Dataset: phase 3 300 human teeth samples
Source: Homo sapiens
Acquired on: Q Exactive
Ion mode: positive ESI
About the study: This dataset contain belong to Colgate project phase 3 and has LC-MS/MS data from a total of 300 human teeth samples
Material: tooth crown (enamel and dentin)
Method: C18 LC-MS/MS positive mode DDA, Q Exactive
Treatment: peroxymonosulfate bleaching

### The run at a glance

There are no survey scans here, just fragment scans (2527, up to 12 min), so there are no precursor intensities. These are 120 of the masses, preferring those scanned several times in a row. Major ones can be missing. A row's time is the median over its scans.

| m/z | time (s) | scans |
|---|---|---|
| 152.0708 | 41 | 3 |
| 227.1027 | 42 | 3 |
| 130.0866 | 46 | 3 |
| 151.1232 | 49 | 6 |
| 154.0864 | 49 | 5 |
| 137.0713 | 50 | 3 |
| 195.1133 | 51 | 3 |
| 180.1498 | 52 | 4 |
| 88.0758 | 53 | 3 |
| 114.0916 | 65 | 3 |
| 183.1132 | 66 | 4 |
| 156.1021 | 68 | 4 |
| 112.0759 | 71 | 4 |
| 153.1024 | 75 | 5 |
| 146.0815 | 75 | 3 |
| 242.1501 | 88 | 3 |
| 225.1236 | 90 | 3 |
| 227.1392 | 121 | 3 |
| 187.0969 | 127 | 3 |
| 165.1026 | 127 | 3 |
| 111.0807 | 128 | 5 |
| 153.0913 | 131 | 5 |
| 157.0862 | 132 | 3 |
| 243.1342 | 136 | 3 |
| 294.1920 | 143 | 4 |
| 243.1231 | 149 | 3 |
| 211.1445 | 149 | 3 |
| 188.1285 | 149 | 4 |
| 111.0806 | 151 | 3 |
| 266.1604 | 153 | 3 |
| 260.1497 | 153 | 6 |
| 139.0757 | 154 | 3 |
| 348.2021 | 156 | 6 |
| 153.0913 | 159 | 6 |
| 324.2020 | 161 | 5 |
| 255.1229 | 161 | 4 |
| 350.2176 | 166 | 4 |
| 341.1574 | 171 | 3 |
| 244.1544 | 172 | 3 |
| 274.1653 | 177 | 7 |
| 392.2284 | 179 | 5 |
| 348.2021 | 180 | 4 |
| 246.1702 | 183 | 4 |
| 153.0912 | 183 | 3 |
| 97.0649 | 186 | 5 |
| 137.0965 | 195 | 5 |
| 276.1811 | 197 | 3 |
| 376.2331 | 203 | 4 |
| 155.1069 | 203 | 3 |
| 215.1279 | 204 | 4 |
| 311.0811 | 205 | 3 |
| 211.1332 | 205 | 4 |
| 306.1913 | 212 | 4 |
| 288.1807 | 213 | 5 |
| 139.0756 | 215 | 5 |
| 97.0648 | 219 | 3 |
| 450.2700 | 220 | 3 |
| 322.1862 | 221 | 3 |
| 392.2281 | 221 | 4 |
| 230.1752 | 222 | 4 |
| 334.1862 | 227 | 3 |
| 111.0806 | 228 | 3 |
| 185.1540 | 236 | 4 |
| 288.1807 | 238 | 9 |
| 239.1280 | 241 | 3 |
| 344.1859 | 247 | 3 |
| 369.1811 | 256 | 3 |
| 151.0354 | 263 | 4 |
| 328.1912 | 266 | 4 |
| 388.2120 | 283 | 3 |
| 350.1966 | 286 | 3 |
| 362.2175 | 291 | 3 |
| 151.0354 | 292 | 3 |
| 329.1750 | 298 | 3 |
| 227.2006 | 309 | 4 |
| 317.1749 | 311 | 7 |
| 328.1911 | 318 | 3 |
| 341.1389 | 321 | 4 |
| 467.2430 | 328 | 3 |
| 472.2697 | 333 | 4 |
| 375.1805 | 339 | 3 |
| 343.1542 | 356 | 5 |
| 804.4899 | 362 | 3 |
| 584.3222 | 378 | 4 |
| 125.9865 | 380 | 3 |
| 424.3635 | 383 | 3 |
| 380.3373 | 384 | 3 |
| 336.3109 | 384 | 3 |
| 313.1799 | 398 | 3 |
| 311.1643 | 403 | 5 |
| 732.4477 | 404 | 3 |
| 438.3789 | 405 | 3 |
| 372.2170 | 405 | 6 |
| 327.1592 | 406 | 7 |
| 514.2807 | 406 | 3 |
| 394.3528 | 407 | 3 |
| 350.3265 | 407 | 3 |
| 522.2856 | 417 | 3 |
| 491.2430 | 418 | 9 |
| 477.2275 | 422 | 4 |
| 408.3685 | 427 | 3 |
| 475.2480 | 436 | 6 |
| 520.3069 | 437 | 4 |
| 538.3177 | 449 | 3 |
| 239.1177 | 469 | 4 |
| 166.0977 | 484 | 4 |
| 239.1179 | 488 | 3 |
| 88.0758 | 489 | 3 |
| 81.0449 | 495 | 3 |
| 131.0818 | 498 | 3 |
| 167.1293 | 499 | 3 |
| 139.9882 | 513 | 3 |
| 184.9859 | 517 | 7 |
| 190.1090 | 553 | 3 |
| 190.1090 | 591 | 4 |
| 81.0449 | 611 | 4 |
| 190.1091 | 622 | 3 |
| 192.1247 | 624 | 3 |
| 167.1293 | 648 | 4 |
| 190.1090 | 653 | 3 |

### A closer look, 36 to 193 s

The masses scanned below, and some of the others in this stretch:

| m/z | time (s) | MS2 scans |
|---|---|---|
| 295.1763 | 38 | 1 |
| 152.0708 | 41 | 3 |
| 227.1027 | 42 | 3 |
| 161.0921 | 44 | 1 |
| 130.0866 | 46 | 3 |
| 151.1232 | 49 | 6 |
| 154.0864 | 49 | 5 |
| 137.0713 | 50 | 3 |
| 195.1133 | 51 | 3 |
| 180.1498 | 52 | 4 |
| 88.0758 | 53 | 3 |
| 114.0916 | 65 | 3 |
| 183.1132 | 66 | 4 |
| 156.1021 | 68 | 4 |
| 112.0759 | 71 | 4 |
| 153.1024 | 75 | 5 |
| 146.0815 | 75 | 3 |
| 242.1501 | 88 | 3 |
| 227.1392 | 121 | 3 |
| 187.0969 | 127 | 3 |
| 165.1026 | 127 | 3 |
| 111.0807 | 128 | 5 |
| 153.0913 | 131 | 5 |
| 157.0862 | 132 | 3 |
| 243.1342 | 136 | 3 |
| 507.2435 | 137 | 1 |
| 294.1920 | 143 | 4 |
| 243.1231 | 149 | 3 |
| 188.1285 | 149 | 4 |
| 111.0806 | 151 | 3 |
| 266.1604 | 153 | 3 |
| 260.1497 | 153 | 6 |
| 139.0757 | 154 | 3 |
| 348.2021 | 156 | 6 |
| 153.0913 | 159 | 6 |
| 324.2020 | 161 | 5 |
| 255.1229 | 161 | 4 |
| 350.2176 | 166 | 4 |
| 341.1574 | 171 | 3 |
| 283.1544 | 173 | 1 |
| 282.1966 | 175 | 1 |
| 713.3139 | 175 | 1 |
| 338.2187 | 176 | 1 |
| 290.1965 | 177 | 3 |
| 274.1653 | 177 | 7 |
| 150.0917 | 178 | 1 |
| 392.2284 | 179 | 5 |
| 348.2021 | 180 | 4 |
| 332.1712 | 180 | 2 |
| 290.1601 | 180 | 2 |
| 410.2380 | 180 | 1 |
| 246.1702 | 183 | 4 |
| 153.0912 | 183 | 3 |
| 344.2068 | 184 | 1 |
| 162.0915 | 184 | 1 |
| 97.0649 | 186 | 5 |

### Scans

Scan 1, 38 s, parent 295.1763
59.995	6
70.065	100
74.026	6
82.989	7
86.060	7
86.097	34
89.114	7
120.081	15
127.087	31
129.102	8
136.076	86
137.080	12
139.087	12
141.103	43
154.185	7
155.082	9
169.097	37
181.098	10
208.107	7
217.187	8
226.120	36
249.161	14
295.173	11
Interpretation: The ion is C14H23N4O3+. This ion alone may not settle the call. (p = 0.92).
Assigned peaks: m/z 70.065 C4H8N+; m/z 86.060 C4H8NO+; m/z 86.097 C5H12N+; m/z 120.081 C8H10N+ (loss of C6H13N3O3); m/z 127.087 C6H11N2O+ (loss of C8H12N2O2); m/z 129.102 C6H13N2O+ (loss of C8H10N2O2); m/z 136.076 C8H10NO+ (loss of C6H13N3O2); m/z 139.087 C7H11N2O+ (loss of C7H12N2O2); m/z 141.103 C7H13N2O+ (loss of C7H10N2O2); m/z 155.082 C7H11N2O2+ (loss of C7H12N2O); m/z 169.097 C8H13N2O2+ (loss of C6H10N2O); m/z 181.098 C9H13N2O2+ (loss of C5H10N2O); m/z 226.120 C10H16N3O3+ (loss of C4H7N)

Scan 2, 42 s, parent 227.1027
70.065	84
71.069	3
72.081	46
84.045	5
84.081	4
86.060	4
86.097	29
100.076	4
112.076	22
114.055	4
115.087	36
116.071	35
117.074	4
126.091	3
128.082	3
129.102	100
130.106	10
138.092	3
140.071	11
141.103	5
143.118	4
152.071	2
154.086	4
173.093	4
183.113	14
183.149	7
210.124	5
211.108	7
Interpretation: C10H15N2O4+; most likely C10H14N2O4 as [M+H]+. No structure assigned. (p = 0.73). Likely class: Carboxylic acids and derivatives.
Assigned peaks: m/z 70.065 C4H8N+ (loss of C6H7NO4); m/z 72.081 C4H10N+ (loss of C6H5NO4); m/z 84.045 C4H6NO+ (loss of C6H9NO3); m/z 84.081 C5H10N+ (loss of C5H5NO4); m/z 86.097 C5H12N+ (loss of C5H3NO4); m/z 112.076 C6H10NO+ (loss of C4H5NO3); m/z 115.087 C5H11N2O+ (loss of C5H4O3); m/z 116.071 C5H10NO2+ (loss of C5H5NO2); m/z 129.102 C6H13N2O+ (loss of C4H2O3); m/z 140.071 C7H10NO2+ (loss of C3H5NO2); m/z 141.103 C7H13N2O+ (loss of C3H2O3); m/z 154.086 C8H12NO2+ (loss of C2H3NO2); m/z 173.093 C7H13N2O3+ (loss of C3H2O); m/z 183.113 C9H15N2O2+ (loss of CO2)

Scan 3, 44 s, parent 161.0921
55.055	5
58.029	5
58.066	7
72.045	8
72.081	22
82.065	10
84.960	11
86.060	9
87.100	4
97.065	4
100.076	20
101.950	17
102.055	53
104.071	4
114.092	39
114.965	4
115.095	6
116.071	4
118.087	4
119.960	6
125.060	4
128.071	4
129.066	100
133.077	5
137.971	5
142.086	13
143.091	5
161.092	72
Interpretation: C6H13N2O3+; most likely C6H12N2O3 as [M+H]+. No structure assigned. (p = 0.73).
Assigned peaks: m/z 55.055 C4H7+ (loss of C2H6N2O3); m/z 58.029 C2H4NO+ (loss of C4H9NO2); m/z 58.066 C3H8N+ (loss of C3H5NO3); m/z 72.045 C3H6NO+ (loss of C3H7NO2); m/z 72.081 C4H10N+ (loss of C2H3NO3); m/z 82.065 C5H8N+ (loss of CH5NO3); m/z 86.060 C4H8NO+ (loss of C2H5NO2); m/z 100.076 C5H10NO+ (loss of CH3NO2); m/z 102.055 C4H8NO2+ (loss of C2H5NO); m/z 118.087 C5H12NO2+ (loss of HNCO); m/z 129.066 C5H9N2O2+ (loss of CH4O); m/z 161.092 C6H13N2O3+ precursor

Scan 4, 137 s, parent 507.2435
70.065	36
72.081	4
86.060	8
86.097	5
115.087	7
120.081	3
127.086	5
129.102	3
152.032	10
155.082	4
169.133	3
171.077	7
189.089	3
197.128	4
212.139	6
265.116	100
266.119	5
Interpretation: Tentative composition C22H36N4NaO8+. This ion alone may not settle the call. (p = 0.50).
Assigned peaks: m/z 70.065 C4H8N+; m/z 72.081 C4H10N+; m/z 86.060 C4H8NO+; m/z 86.097 C5H12N+; m/z 115.087 C5H11N2O+; m/z 127.086 C6H11N2O+; m/z 152.032 C5H7NNaO3+; m/z 155.082 C7H11N2O2+; m/z 171.077 C7H11N2O3+; m/z 197.128 C10H17N2O2+; m/z 212.139 C10H18N3O2+; m/z 265.116 C11H18N2NaO4+

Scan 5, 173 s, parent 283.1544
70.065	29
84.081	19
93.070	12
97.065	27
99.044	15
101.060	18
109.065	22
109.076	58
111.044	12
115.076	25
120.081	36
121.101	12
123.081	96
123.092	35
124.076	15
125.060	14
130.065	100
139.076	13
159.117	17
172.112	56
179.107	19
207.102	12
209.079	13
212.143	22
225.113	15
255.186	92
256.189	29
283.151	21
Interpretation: Precursor loses C6H10O5 to 121.101. Small ions: 172.112 C12H14N+, 139.076 C8H11O2+, 130.065 C9H8N+, 125.060 C7H9O2+, 124.076 C7H10NO+, 121.101 C9H13+, 120.081 C8H10N+, 115.076 C6H11O2+, 111.044 C6H7O2+, 109.076 C6H9N2+, 109.065 C7H9O+, 101.060 C5H9O2+, 97.065 C6H9O+, 93.070 C7H9+, 84.081 C5H10N+, 70.065 C4H8N+.

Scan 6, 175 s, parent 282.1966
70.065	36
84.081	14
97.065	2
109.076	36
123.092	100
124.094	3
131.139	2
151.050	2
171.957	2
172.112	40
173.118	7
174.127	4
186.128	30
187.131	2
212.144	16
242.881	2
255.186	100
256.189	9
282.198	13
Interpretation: The ion is C18H24N3+. (p = 0.96).
Assigned peaks: m/z 70.065 C4H8N+; m/z 84.081 C5H10N+ (loss of C13H14N2); m/z 109.076 C6H9N2+ (loss of C12H15N); m/z 172.112 C12H14N+ (loss of C6H10N2); m/z 186.128 C13H16N+ (loss of C5H8N2); m/z 212.144 C15H18N+ (loss of C3H6N2); m/z 255.186 C17H23N2+ (loss of HCN); m/z 282.198 C18H24N3+ precursor

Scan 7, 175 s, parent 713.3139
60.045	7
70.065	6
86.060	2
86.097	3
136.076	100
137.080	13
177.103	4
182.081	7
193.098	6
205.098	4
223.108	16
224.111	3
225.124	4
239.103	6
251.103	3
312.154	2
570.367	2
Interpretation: The ion is C34H45N6O11+. (p = 0.99). Likely class: Polypeptides.
Assigned peaks: m/z 60.045 C2H6NO+; m/z 70.065 C4H8N+; m/z 136.076 C8H10NO+; m/z 182.081 C9H12NO3+; m/z 193.098 C10H13N2O2+; m/z 205.098 C11H13N2O2+; m/z 223.108 C11H15N2O3+; m/z 239.103 C11H15N2O4+

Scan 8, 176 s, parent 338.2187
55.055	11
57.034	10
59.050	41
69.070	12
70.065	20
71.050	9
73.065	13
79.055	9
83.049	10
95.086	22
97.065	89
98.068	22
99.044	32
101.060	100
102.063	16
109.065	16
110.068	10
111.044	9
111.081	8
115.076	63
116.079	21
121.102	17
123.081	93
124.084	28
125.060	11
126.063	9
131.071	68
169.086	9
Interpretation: The ion is C15H32NO7+. (p = 0.96).
Assigned peaks: m/z 55.055 C4H7+; m/z 57.034 C3H5O+; m/z 59.050 C3H7O+; m/z 69.070 C5H9+; m/z 71.050 C4H7O+; m/z 73.065 C4H9O+; m/z 79.055 C6H7+; m/z 83.049 C5H7O+; m/z 95.086 C7H11+; m/z 97.065 C6H9O+; m/z 99.044 C5H7O2+; m/z 101.060 C5H9O2+; m/z 109.065 C7H9O+; m/z 111.044 C6H7O2+; m/z 111.081 C7H11O+; m/z 115.076 C6H11O2+; m/z 121.102 C9H13+; m/z 125.060 C7H9O2+; m/z 131.071 C6H11O3+; m/z 169.086 C9H13O3+

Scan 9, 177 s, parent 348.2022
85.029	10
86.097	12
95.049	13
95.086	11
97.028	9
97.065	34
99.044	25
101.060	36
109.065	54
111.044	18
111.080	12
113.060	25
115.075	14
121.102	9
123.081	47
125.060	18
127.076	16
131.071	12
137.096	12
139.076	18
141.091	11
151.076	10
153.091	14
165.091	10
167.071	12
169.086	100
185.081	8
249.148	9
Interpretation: Tentative composition C16H30NO7+. (p = 0.82).
Assigned peaks: m/z 85.029 C4H5O2+; m/z 95.049 C6H7O+; m/z 95.086 C7H11+; m/z 97.028 C5H5O2+; m/z 97.065 C6H9O+; m/z 99.044 C5H7O2+; m/z 101.060 C5H9O2+; m/z 109.065 C7H9O+; m/z 111.044 C6H7O2+; m/z 111.080 C7H11O+; m/z 113.060 C6H9O2+; m/z 115.075 C6H11O2+; m/z 121.102 C9H13+; m/z 125.060 C7H9O2+; m/z 127.076 C7H11O2+; m/z 131.071 C6H11O3+; m/z 137.096 C9H13O+; m/z 139.076 C8H11O2+; m/z 141.091 C8H13O2+; m/z 151.076 C9H11O2+; m/z 153.091 C9H13O2+ (loss of C7H17NO5); m/z 165.091 C10H13O2+; m/z 167.071 C9H11O3+; m/z 169.086 C9H13O3+ (loss of C7H17NO4); m/z 185.081 C9H13O4+ (loss of C7H17NO3)

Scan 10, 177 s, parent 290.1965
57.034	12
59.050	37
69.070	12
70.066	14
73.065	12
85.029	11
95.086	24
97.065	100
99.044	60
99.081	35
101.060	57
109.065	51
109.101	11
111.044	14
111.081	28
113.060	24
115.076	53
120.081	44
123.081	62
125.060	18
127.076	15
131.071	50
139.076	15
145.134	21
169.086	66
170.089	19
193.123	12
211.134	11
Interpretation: The ion is C14H28NO5+. (p = 0.94).
Assigned peaks: m/z 57.034 C3H5O+; m/z 59.050 C3H7O+; m/z 69.070 C5H9+; m/z 73.065 C4H9O+; m/z 85.029 C4H5O2+; m/z 95.086 C7H11+ (loss of C7H17NO5); m/z 97.065 C6H9O+ (loss of C8H19NO4); m/z 99.044 C5H7O2+ (loss of C9H21NO3); m/z 99.081 C6H11O+ (loss of C8H17NO4); m/z 101.060 C5H9O2+ (loss of C9H19NO3); m/z 109.065 C7H9O+; m/z 109.101 C8H13+ (loss of C6H15NO5); m/z 111.044 C6H7O2+; m/z 111.081 C7H11O+ (loss of C7H17NO4); m/z 113.060 C6H9O2+ (loss of C8H19NO3); m/z 115.076 C6H11O2+ (loss of C8H17NO3); m/z 125.060 C7H9O2+; m/z 127.076 C7H11O2+ (loss of C7H17NO3); m/z 131.071 C6H11O3+ (loss of C8H17NO2); m/z 139.076 C8H11O2+; m/z 193.123 C12H17O2+; m/z 211.134 C12H19O3+

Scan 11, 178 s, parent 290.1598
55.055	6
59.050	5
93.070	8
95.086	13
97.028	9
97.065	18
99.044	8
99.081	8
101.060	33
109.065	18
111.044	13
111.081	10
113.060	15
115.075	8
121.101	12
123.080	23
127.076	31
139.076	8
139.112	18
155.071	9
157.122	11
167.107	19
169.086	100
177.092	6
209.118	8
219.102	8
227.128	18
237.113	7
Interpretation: The ion is C13H24NO6+. (p = 0.98).
Assigned peaks: m/z 55.055 C4H7+; m/z 59.050 C3H7O+; m/z 93.070 C7H9+ (loss of C6H15NO6); m/z 95.086 C7H11+ (loss of C6H13NO6); m/z 97.028 C5H5O2+ (loss of C8H19NO4); m/z 97.065 C6H9O+ (loss of C7H15NO5); m/z 99.044 C5H7O2+ (loss of C8H17NO4); m/z 99.081 C6H11O+ (loss of C7H13NO5); m/z 101.060 C5H9O2+ (loss of C8H15NO4); m/z 109.065 C7H9O+ (loss of C6H15NO5); m/z 111.044 C6H7O2+ (loss of C7H17NO4); m/z 111.081 C7H11O+ (loss of C6H13NO5); m/z 113.060 C6H9O2+ (loss of C7H15NO4); m/z 115.075 C6H11O2+ (loss of C7H13NO4); m/z 121.101 C9H13+ (loss of C4H11NO6); m/z 127.076 C7H11O2+ (loss of C6H13NO4); m/z 139.076 C8H11O2+ (loss of C5H13NO4); m/z 139.112 C9H15O+ (loss of C4H9NO5); m/z 155.071 C8H11O3+ (loss of C5H13NO3); m/z 157.122 C9H17O2+ (loss of C4H7NO4); m/z 167.107 C10H15O2+ (loss of C3H9NO4); m/z 169.086 C9H13O3+ (loss of C4H11NO3); m/z 177.092 C11H13O2+; m/z 209.118 C12H17O3+; m/z 219.102 C13H15O3+; m/z 227.128 C12H19O4+ (loss of CH5NO2); m/z 237.113 C13H17O4+ (loss of 2 H2O + NH3)

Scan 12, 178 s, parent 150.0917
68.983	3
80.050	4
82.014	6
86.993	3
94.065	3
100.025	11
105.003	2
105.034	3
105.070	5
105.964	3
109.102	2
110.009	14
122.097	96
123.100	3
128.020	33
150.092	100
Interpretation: The ion is C9H12NO+. (p = 0.96).
Assigned peaks: m/z 80.050 C5H6N+ (loss of C4H6O); m/z 105.070 C8H9+ (loss of CH3NO); m/z 122.097 C8H12N+ (loss of CO); m/z 150.092 C9H12NO+ precursor

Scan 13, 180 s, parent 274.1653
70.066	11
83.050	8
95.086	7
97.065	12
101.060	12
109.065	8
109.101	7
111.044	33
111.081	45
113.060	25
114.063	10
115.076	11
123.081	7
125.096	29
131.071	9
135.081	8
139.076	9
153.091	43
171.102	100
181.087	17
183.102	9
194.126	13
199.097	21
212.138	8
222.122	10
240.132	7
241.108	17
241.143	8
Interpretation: C13H24NO5+; most likely C13H20O5 as [M+NH4]+. No structure assigned. (p = 0.96).
Assigned peaks: m/z 83.050 C5H7O+ (loss of C8H17NO4); m/z 95.086 C7H11+ (loss of C6H13NO5); m/z 97.065 C6H9O+ (loss of C7H15NO4); m/z 101.060 C5H9O2+ (loss of C8H15NO3); m/z 109.065 C7H9O+ (loss of C6H15NO4); m/z 109.101 C8H13+ (loss of C5H11NO5); m/z 111.044 C6H7O2+ (loss of C7H17NO3); m/z 111.081 C7H11O+ (loss of C6H13NO4); m/z 113.060 C6H9O2+ (loss of C7H15NO3); m/z 115.076 C6H11O2+ (loss of C7H13NO3); m/z 125.096 C8H13O+ (loss of C5H11NO4); m/z 131.071 C6H11O3+ (loss of C7H13NO2); m/z 135.081 C9H11O+; m/z 139.076 C8H11O2+ (loss of C5H13NO3); m/z 153.091 C9H13O2+ (loss of C4H11NO3); m/z 171.102 C9H15O3+ (loss of C4H9NO2); m/z 181.087 C10H13O3+; m/z 183.102 C10H15O3+ (loss of C3H9NO2); m/z 199.097 C10H15O4+ (loss of C3H9NO)

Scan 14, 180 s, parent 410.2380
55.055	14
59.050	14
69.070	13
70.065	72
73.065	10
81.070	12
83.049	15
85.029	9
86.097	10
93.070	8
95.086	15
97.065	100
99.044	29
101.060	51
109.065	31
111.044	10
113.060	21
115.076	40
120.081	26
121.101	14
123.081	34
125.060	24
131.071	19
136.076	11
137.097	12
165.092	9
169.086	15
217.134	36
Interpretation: The ion is C18H36NO9+. (p = 0.92).
Assigned peaks: m/z 55.055 C4H7+; m/z 59.050 C3H7O+; m/z 69.070 C5H9+; m/z 73.065 C4H9O+; m/z 81.070 C6H9+; m/z 83.049 C5H7O+; m/z 85.029 C4H5O2+; m/z 93.070 C7H9+; m/z 95.086 C7H11+; m/z 97.065 C6H9O+; m/z 99.044 C5H7O2+; m/z 101.060 C5H9O2+; m/z 109.065 C7H9O+; m/z 111.044 C6H7O2+; m/z 113.060 C6H9O2+; m/z 115.076 C6H11O2+; m/z 121.101 C9H13+; m/z 125.060 C7H9O2+; m/z 131.071 C6H11O3+; m/z 137.097 C9H13O+; m/z 165.092 C10H13O2+; m/z 169.086 C9H13O3+

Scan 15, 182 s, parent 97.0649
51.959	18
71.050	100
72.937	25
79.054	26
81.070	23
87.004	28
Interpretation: The ion is C6H9O+. (p = 1.00).
Assigned peaks: m/z 71.050 C4H7O+ (loss of C2H2); m/z 79.054 C6H7+ (loss of H2O)

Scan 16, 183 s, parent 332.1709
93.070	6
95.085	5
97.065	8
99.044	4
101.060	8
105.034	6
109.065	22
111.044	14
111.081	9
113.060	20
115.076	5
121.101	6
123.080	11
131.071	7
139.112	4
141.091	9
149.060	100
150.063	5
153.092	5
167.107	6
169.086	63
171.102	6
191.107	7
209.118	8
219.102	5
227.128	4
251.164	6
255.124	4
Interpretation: C15H26NO7+; most likely C15H22O7 as [M+NH4]+. No structure assigned. (p = 0.95).
Assigned peaks: m/z 93.070 C7H9+; m/z 95.085 C7H11+; m/z 97.065 C6H9O+; m/z 99.044 C5H7O2+; m/z 101.060 C5H9O2+; m/z 105.034 C7H5O+; m/z 109.065 C7H9O+; m/z 111.044 C6H7O2+; m/z 111.081 C7H11O+; m/z 113.060 C6H9O2+; m/z 115.076 C6H11O2+; m/z 121.101 C9H13+; m/z 131.071 C6H11O3+; m/z 139.112 C9H15O+ (loss of C6H11NO6); m/z 141.091 C8H13O2+ (loss of C7H13NO5); m/z 149.060 C9H9O2+; m/z 153.092 C9H13O2+ (loss of C6H13NO5); m/z 167.107 C10H15O2+ (loss of C5H11NO5); m/z 169.086 C9H13O3+ (loss of C6H13NO4); m/z 171.102 C9H15O3+ (loss of C6H11NO4); m/z 191.107 C12H15O2+; m/z 209.118 C12H17O3+ (loss of C3H9NO4); m/z 219.102 C13H15O3+

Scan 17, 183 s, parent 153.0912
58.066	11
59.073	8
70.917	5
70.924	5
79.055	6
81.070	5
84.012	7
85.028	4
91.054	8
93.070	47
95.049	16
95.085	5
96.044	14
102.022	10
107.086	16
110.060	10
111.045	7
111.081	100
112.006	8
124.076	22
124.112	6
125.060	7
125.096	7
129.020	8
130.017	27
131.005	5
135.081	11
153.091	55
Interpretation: The ion is C9H13O2+. (p = 0.99).
Assigned peaks: m/z 79.055 C6H7+ (loss of C3H6O2); m/z 81.070 C6H9+ (loss of C3H4O2); m/z 85.028 C4H5O2+ (loss of C5H8); m/z 91.054 C7H7+ (loss of C2H6O2); m/z 93.070 C7H9+ (loss of C2H4O2); m/z 95.049 C6H7O+ (loss of C3H6O); m/z 95.085 C7H11+ (loss of C2H2O2); m/z 107.086 C8H11+ (loss of CH2O2); m/z 111.045 C6H7O2+ (loss of C3H6); m/z 111.081 C7H11O+ (loss of C2H2O); m/z 125.060 C7H9O2+ (loss of C2H4); m/z 125.096 C8H13O+ (loss of CO); m/z 135.081 C9H11O+ (loss of H2O); m/z 153.091 C9H13O2+ precursor

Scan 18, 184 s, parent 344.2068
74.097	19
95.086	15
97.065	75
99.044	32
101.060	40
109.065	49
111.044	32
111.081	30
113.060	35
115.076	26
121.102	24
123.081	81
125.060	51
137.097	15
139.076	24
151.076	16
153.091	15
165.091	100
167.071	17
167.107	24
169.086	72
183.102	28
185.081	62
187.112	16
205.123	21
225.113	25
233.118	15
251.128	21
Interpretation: Tentative composition C17H30NO6+. (p = 0.72).
Assigned peaks: m/z 95.086 C7H11+; m/z 97.065 C6H9O+; m/z 99.044 C5H7O2+; m/z 101.060 C5H9O2+; m/z 109.065 C7H9O+; m/z 111.044 C6H7O2+; m/z 111.081 C7H11O+; m/z 113.060 C6H9O2+; m/z 115.076 C6H11O2+; m/z 121.102 C9H13+; m/z 125.060 C7H9O2+; m/z 137.097 C9H13O+; m/z 139.076 C8H11O2+; m/z 151.076 C9H11O2+ (loss of C8H19NO4); m/z 153.091 C9H13O2+ (loss of C8H17NO4); m/z 165.091 C10H13O2+ (loss of C7H17NO4); m/z 167.071 C9H11O3+ (loss of C8H19NO3); m/z 167.107 C10H15O2+ (loss of C7H15NO4); m/z 169.086 C9H13O3+ (loss of C8H17NO3); m/z 183.102 C10H15O3+ (loss of C7H15NO3); m/z 185.081 C9H13O4+ (loss of C8H17NO2); m/z 187.112 C13H15O+; m/z 225.113 C12H17O4+ (loss of C5H13NO2); m/z 233.118 C14H17O3+; m/z 251.128 C14H19O4+

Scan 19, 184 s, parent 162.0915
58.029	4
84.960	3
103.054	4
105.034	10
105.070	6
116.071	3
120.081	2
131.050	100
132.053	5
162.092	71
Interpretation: The ion is C10H12NO+. (p = 1.00).
Assigned peaks: m/z 58.029 C2H4NO+ (loss of C8H8); m/z 103.054 C8H7+ (loss of C2H5NO); m/z 105.034 C7H5O+ (loss of C3H7N); m/z 105.070 C8H9+ (loss of C2H3NO); m/z 131.050 C9H7O+ (loss of CH5N); m/z 162.092 C10H12NO+ precursor

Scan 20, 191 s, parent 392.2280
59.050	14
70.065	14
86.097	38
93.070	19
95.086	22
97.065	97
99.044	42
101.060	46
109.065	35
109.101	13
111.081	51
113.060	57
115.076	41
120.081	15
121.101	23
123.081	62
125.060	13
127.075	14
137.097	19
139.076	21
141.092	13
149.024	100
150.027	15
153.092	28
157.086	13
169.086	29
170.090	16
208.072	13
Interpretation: The ion is C18H34NO8+. (p = 0.98).
Assigned peaks: m/z 59.050 C3H7O+; m/z 93.070 C7H9+; m/z 95.086 C7H11+; m/z 97.065 C6H9O+; m/z 99.044 C5H7O2+; m/z 101.060 C5H9O2+; m/z 109.065 C7H9O+; m/z 109.101 C8H13+; m/z 111.081 C7H11O+; m/z 113.060 C6H9O2+; m/z 115.076 C6H11O2+; m/z 121.101 C9H13+; m/z 125.060 C7H9O2+; m/z 127.075 C7H11O2+; m/z 137.097 C9H13O+; m/z 139.076 C8H11O2+; m/z 141.092 C8H13O2+; m/z 149.024 C8H5O3+; m/z 153.092 C9H13O2+; m/z 157.086 C8H13O3+; m/z 169.086 C9H13O3+

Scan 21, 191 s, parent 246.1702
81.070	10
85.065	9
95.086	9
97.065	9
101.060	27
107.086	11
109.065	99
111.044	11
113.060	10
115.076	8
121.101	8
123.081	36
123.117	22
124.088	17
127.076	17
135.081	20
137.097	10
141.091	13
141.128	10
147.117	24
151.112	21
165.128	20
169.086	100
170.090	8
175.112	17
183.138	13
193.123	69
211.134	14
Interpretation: The ion is C12H24NO4+. (p = 1.00).
Assigned peaks: m/z 81.070 C6H9+ (loss of C6H15NO4); m/z 85.065 C5H9O+ (loss of C7H15NO3); m/z 95.086 C7H11+ (loss of C5H13NO4); m/z 97.065 C6H9O+ (loss of C6H15NO3); m/z 101.060 C5H9O2+ (loss of C7H15NO2); m/z 107.086 C8H11+; m/z 109.065 C7H9O+; m/z 111.044 C6H7O2+; m/z 113.060 C6H9O2+ (loss of C6H15NO2); m/z 115.076 C6H11O2+ (loss of C6H13NO2); m/z 121.101 C9H13+; m/z 123.117 C9H15+ (loss of C3H9NO4); m/z 127.076 C7H11O2+ (loss of C5H13NO2); m/z 135.081 C9H11O+; m/z 137.097 C9H13O+; m/z 141.091 C8H13O2+ (loss of C4H11NO2); m/z 141.128 C9H17O+ (loss of C3H7NO3); m/z 147.117 C11H15+; m/z 151.112 C10H15O+; m/z 165.128 C11H17O+; m/z 169.086 C9H13O3+; m/z 175.112 C12H15O+; m/z 183.138 C11H19O2+ (loss of CH5NO2); m/z 193.123 C12H17O2+ (loss of 2 H2O + NH3); m/z 211.134 C12H19O3+ (loss of H2O + NH3)

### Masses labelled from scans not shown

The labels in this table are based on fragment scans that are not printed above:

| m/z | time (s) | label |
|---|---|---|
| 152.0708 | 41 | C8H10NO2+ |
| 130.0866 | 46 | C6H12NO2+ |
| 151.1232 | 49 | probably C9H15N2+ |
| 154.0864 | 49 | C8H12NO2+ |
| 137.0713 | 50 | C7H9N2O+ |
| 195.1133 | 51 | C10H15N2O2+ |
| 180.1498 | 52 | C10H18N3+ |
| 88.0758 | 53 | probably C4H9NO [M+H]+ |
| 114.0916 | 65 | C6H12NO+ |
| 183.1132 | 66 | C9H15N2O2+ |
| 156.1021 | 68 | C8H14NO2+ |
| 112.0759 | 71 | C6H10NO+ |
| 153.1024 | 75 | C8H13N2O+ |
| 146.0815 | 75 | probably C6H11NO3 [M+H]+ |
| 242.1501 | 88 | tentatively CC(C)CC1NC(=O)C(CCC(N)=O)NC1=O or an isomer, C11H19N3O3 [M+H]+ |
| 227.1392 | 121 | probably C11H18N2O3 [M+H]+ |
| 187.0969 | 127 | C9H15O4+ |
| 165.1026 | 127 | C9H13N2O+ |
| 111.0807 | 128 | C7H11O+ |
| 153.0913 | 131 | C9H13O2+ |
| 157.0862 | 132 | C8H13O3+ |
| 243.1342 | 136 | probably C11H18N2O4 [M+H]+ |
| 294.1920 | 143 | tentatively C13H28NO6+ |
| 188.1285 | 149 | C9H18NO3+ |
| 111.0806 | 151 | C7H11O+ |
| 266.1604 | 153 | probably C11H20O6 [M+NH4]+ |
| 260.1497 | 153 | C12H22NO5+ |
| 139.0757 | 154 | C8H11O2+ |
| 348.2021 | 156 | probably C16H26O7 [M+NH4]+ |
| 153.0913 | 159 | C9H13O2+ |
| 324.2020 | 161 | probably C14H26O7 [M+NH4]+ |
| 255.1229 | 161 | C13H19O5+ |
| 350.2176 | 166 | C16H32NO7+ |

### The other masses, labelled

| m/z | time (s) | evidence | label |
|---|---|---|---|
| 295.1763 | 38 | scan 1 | probably C14H23N4O3+ |
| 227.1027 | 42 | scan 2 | probably C10H14N2O4 [M+H]+ |
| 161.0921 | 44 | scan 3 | probably C6H12N2O3 [M+H]+ |
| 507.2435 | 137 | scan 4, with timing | probably [2M+Na]+ of the molecule that gives 243.1342 (C11H18N2O4) |
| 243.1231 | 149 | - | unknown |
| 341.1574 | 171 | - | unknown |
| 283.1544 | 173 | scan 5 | unknown |
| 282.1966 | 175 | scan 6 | C18H24N3+ |
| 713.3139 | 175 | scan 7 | C34H45N6O11+ |
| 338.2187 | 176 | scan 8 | C15H32NO7+ |
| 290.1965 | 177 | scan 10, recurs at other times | C14H28NO5+ (perhaps background, or a peak's tail) |
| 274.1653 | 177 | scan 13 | probably C13H20O5 [M+NH4]+ |
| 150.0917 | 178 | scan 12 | C9H12NO+ |
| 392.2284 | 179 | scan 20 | C18H34NO8+ |
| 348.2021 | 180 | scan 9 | tentatively C16H30NO7+ |
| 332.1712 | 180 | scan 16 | probably C15H22O7 [M+NH4]+ |
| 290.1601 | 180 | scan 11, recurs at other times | C13H24NO6+ (perhaps background, or a peak's tail) |
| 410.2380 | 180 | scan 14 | C18H36NO9+ |
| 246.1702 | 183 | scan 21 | C12H24NO4+ |
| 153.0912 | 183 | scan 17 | C9H13O2+ |
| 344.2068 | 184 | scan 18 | tentatively C17H30NO6+ |
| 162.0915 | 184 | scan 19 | C10H12NO+ |
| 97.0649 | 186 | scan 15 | C6H9O+ |

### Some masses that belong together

- At 136 s, 2 masses probably come from one molecule, C11H18N2O4: 243.1342 [M+H]+ and 507.2435 [2M+Na]+.